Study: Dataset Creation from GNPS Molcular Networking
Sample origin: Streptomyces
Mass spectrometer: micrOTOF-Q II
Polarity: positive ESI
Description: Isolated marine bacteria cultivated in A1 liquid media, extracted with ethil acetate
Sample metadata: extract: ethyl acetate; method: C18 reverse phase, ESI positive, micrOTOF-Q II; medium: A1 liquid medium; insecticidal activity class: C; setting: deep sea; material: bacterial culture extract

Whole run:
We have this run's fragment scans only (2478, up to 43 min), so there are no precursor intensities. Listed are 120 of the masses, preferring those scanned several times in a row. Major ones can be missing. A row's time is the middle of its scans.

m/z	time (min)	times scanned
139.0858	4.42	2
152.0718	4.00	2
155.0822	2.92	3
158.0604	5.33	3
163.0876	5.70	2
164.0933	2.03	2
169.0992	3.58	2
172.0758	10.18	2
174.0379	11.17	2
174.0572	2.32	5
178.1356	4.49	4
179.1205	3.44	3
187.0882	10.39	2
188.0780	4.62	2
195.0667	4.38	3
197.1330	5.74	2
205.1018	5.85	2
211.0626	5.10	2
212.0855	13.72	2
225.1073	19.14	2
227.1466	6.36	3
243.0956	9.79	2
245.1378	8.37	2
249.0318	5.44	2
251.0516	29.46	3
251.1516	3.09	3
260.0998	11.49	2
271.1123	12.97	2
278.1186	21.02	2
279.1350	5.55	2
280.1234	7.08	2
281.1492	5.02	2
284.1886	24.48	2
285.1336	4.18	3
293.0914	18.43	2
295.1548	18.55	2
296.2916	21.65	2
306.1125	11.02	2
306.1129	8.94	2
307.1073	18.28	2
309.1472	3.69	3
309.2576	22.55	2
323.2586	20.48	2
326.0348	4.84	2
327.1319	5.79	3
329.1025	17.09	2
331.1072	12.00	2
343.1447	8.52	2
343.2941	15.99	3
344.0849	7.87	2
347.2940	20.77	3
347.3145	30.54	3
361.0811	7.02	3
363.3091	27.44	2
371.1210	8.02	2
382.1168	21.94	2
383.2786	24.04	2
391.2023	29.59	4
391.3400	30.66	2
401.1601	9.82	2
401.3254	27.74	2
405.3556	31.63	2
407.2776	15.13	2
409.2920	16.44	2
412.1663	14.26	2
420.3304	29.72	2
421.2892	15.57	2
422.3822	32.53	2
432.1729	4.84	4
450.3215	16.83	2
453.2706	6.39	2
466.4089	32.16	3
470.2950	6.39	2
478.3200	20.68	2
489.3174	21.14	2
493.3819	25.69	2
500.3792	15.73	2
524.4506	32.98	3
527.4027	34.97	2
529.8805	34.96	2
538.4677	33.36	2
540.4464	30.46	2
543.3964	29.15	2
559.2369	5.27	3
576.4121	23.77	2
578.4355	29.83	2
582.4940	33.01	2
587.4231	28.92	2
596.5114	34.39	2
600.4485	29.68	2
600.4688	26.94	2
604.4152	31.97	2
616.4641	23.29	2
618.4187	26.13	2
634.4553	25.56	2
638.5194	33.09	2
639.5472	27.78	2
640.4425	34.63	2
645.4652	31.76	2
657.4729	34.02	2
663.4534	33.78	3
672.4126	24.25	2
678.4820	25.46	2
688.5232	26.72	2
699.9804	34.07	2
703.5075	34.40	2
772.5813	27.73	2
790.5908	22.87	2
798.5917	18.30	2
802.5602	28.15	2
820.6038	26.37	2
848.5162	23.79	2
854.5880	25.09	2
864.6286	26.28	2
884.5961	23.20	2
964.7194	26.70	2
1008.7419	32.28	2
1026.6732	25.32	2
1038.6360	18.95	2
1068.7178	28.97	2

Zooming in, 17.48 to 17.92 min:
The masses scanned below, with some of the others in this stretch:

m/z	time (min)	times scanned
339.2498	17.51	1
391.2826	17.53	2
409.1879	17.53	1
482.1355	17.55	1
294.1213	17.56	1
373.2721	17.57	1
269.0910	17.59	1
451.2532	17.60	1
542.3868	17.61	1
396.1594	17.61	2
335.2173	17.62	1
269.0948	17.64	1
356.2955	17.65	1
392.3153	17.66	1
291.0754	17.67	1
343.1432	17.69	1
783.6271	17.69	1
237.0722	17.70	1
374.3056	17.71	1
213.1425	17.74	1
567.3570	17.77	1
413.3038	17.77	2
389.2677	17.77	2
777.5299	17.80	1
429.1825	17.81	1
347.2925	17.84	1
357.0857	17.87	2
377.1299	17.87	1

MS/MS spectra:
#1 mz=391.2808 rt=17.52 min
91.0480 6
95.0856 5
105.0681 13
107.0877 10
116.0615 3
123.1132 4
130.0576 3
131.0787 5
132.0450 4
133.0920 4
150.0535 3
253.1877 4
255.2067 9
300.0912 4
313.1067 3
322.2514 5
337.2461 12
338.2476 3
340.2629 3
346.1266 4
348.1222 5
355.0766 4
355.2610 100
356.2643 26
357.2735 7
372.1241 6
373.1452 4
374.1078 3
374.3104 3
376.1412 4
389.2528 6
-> Ion C24H39O4+, likely [M+H]+ of C24H38O4; structure open. Likely class: Steroids and steroid derivatives. A better scan would help confirm this.
Candidates, with the chance of each: cholic acid, CC(CCC(=O)O)C1CCC2C3C(O)CC4CC(O)CCC4(C)C3CC(O)C12C as [M+H-H2O]+ (0.07) | 3a,7k-chenodeoxy-cholic-acid, CC(CCC(=O)O)C1CCC2C3C(=O)CC4CC(O)CCC4(C)C3CCC12C as [M+H]+ (0.04) | not listed (0.89)
Annotated peaks: 355.2610 C24H35O2+ | 95.0856 C7H11+

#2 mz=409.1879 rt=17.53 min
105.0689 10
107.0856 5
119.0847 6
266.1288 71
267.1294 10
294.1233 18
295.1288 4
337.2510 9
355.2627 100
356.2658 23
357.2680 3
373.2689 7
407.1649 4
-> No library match. No confident formula. Fragments with one fitting formula: 119.0847 C9H11+, 107.0856 C8H11+, 105.0689 C8H9+.

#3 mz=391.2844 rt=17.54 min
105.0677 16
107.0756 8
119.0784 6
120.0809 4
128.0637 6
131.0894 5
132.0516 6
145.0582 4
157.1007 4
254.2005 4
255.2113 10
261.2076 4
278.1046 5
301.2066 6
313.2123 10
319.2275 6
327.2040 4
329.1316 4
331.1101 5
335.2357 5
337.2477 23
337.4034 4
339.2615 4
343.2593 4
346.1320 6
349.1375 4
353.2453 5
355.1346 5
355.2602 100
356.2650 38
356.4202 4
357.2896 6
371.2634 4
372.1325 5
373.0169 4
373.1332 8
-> Ion C24H39O4+, likely [M+H]+ of C24H38O4; structure open. Likely class: Steroids and steroid derivatives.
Candidates, with the chance of each: cholic acid, CC(CCC(=O)O)C1CCC2C3C(O)CC4CC(O)CCC4(C)C3CC(O)C12C as [M+H-H2O]+ (0.08) | 3a,7k-chenodeoxy-cholic-acid, CC(CCC(=O)O)C1CCC2C3C(=O)CC4CC(O)CCC4(C)C3CCC12C as [M+H]+ (0.05) | not listed (0.87)
Annotated peaks: 355.2602 C24H35O2+ | 343.2593 C23H35O2+ | 319.2275 C20H31O3+ | 255.2113 C19H27+ | 157.1007 C12H13+

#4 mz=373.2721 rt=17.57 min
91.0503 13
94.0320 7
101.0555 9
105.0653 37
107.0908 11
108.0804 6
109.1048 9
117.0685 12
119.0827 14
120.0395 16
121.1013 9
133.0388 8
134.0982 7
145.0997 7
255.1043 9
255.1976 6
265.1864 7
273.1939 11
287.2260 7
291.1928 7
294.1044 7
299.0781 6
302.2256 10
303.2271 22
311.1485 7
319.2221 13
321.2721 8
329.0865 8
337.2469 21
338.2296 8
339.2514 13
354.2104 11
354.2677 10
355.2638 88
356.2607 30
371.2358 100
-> Tentative composition C24H37O3+. Another ion of the same compound would help confirm this. Some main peaks are unassigned, so the spectrum may be mixed.

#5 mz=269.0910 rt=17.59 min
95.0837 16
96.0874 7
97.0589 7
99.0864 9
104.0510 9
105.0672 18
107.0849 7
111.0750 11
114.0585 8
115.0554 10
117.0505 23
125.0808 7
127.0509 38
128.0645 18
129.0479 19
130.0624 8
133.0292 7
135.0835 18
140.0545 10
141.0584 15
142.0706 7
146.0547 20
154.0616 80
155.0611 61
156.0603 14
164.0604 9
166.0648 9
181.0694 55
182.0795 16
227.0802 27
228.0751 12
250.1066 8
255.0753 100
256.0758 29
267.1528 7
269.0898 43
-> Tentative composition C15H13N2O3+.

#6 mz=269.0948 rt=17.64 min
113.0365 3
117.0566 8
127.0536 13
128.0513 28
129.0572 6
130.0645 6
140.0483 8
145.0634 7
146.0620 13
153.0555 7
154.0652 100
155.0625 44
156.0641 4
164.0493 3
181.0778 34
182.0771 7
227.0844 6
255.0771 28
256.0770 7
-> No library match. Ranked ion formulas (unconfirmed): C12H17N2O3S+ 0.73. The first would be C12H16N2O3S as [M+H]+. If C12H17N2O3S+: assigned product ions: 255.0771 C11H15N2O3S+, 227.0844 C10H15N2O2S+, 181.0778 C9H13N2S+, 155.0625 C7H11N2S+, 154.0652 C11H8N+, 146.0620 C6H12NOS+, 145.0634 C10H9O+, 140.0483 C10H6N+, 130.0645 C9H8N+, 128.0513 C6H10NS+, 127.0536 C10H7+.

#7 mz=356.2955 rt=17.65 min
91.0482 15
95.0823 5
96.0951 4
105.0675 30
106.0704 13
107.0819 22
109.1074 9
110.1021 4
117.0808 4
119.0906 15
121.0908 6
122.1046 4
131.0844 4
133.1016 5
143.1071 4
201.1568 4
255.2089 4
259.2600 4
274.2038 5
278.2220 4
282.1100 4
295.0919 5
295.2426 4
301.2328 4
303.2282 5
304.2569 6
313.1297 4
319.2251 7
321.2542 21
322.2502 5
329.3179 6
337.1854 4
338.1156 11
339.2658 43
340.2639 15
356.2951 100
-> Tentative composition C24H38NO+.

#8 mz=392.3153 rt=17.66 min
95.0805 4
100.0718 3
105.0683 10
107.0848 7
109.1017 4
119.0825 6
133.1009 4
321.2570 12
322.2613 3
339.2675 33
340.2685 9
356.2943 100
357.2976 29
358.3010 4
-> Ion C24H42NO3+, likely [M+H]+ of C24H41NO3; structure open. Likely class: Steroids and steroid derivatives.
Candidates for C24H41NO3 [M+H]+, with the chance of each: CC(CCC(N)=O)C1CCC2C3CCC4CC(O)CCC4(C)C3CC(O)C12C (0.12) | CC(CCC(N)=O)C1CCC2C3C(O)CC4CC(O)CCC4(C)C3CCC12C (0.11) | CC(CCC(N)=O)C1CCC2C3CC(O)C4CC(O)CCC4(C)C3CCC12C (in silico) (0.04) | not listed (0.73)
Annotated peaks: 356.2943 C24H38NO+ | 339.2675 C24H35O+ | 321.2570 C24H33+ | 107.0848 C8H11+ | 105.0683 C8H9+

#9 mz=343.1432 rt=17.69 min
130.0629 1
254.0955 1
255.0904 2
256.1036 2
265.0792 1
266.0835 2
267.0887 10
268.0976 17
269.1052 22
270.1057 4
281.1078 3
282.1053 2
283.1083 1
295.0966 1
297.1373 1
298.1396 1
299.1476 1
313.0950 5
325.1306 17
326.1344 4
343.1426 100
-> Tentative composition C22H19N2O2+.
Candidates for C22H18N2O2 [M+H]+, with the chance of each: 3-[2-(acridin-9-ylamino)phenyl]propanoic acid, O=C(O)CCc1ccccc1Nc1c2ccccc2nc2ccccc12 (0.14) | 3-[3-(acridin-9-ylamino)phenyl]propanoic acid, O=C(O)CCc1cccc(Nc2c3ccccc3nc3ccccc23)c1 (0.06) | ethyl 5-(6-aminonaphthalen-1-yl)quinoline-2-carboxylate, CCOC(=O)c1ccc2c(-c3cccc4cc(N)ccc34)cccc2n1 (0.03) | not listed (0.77)
Annotated peaks: 343.1426 C22H19N2O2+ precursor | 325.1306 C22H17N2O+ | 313.0950 C20H13N2O2+ | 297.1373 C21H17N2+ | 283.1083 C21H15O+ | 281.1078 C20H13N2+ | 269.1052 C19H13N2+ | 268.0976 C19H12N2+• | 267.0887 C19H11N2+ | 255.0904 C18H11N2+ | 254.0955 C19H12N+

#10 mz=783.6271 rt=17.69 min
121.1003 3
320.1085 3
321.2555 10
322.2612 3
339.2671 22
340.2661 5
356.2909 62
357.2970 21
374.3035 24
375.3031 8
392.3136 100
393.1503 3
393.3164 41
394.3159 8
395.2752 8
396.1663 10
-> Appears at about the same time as scan 8, and the two masses fit one molecule, C24H41NO3, as [M+H]+ there and [2M+H]+ here. The ion is then C48H83N2O6+.
Annotated peaks: 395.2752 C23H39O5+ | 394.3159 C20H44NO6+ | 392.3136 C24H42NO3+ | 375.3031 C28H39+ | 374.3035 C24H40NO2+ | 339.2671 C24H35O+ | 321.2555 C24H33+

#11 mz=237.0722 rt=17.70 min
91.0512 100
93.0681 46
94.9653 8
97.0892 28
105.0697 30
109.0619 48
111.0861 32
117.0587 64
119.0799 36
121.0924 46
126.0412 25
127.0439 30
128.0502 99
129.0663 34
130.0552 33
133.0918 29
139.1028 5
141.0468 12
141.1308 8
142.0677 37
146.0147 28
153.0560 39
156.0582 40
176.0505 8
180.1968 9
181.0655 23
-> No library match. No confident formula. Fragments with one fitting formula: 119.0799 C4H11N2O2+, 105.0697 C8H9+.

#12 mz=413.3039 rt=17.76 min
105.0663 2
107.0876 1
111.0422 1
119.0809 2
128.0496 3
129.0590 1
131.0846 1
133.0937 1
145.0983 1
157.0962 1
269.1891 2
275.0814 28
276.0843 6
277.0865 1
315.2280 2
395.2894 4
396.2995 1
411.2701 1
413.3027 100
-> Tentative composition C27H41O3+. The call may need more than this one scan.

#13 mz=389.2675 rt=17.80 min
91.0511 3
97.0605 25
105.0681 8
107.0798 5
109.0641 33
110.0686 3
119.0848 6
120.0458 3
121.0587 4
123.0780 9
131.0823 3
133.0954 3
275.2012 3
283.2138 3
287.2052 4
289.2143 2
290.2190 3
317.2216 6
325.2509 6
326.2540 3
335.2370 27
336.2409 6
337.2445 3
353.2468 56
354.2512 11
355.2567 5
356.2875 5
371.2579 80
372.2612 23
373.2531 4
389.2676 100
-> Composition C24H37O4+; not identified further. Likely class: Steroids and steroid derivatives. Possibly formed in the source.
Annotated peaks: 389.2676 C24H37O4+ precursor | 371.2579 C24H35O3+ | 353.2468 C24H33O2+ | 335.2370 C24H31O+ | 325.2509 C23H33O+ | 119.0848 C9H11+ | 109.0641 C7H9O+

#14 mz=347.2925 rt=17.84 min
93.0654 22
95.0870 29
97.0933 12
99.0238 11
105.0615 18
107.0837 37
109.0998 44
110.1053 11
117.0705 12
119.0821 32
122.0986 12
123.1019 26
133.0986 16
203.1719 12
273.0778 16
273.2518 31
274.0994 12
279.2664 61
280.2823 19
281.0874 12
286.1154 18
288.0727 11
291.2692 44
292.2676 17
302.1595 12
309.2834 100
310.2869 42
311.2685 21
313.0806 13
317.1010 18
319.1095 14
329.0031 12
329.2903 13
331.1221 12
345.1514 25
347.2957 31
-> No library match. No confident formula. Losses from the precursor: 2 H2O to 311.2685.

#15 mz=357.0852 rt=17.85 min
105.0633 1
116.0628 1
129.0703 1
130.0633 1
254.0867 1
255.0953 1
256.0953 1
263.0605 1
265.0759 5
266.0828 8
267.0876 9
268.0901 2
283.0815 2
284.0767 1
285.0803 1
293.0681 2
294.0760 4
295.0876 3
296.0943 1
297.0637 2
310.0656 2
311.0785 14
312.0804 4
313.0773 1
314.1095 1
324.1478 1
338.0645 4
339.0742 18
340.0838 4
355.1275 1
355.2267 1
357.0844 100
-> Reads as metal adduct ion.

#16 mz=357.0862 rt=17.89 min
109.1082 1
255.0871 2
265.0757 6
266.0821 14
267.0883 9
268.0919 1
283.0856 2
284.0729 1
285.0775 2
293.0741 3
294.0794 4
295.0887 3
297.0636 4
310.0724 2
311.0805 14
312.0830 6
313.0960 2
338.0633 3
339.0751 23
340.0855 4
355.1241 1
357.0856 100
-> Reads as metal adduct ion.

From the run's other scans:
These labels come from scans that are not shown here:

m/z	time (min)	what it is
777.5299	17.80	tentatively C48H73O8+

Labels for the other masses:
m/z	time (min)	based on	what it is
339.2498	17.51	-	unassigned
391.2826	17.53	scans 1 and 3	probably C24H38O4 [M+H]+
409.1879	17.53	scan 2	unassigned
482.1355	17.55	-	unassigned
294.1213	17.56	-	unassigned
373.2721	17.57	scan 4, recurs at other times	tentatively C24H37O3+ (the spectrum may be mixed) (perhaps background, or a peak's tail)
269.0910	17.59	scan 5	tentatively C15H13N2O3+
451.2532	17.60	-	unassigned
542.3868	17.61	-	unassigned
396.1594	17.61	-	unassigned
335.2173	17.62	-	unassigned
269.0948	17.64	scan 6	unassigned
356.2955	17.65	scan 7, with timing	probably [M+H-2H2O]+ of the molecule that gives 392.3153 (C24H41NO3)
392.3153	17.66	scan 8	probably C24H41NO3 [M+H]+
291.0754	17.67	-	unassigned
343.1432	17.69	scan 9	tentatively C22H19N2O2+
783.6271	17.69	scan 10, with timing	probably [2M+H]+ of the molecule that gives 392.3153 (C24H41NO3)
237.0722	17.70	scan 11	unassigned
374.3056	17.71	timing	probably [M+H-H2O]+ of the molecule that gives 392.3153 (C24H41NO3)
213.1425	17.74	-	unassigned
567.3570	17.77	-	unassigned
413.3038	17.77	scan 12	tentatively C27H41O3+
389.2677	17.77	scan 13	C24H37O4+
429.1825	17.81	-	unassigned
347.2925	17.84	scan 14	unassigned
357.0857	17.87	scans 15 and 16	probably a metal adduct ion
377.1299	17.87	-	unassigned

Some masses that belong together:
- At 17.66 min, 4 masses probably come from one molecule, C24H41NO3: 392.3153 [M+H]+, 374.3056 [M+H-H2O]+, 356.2955 [M+H-2H2O]+ and 783.6271 [2M+H]+.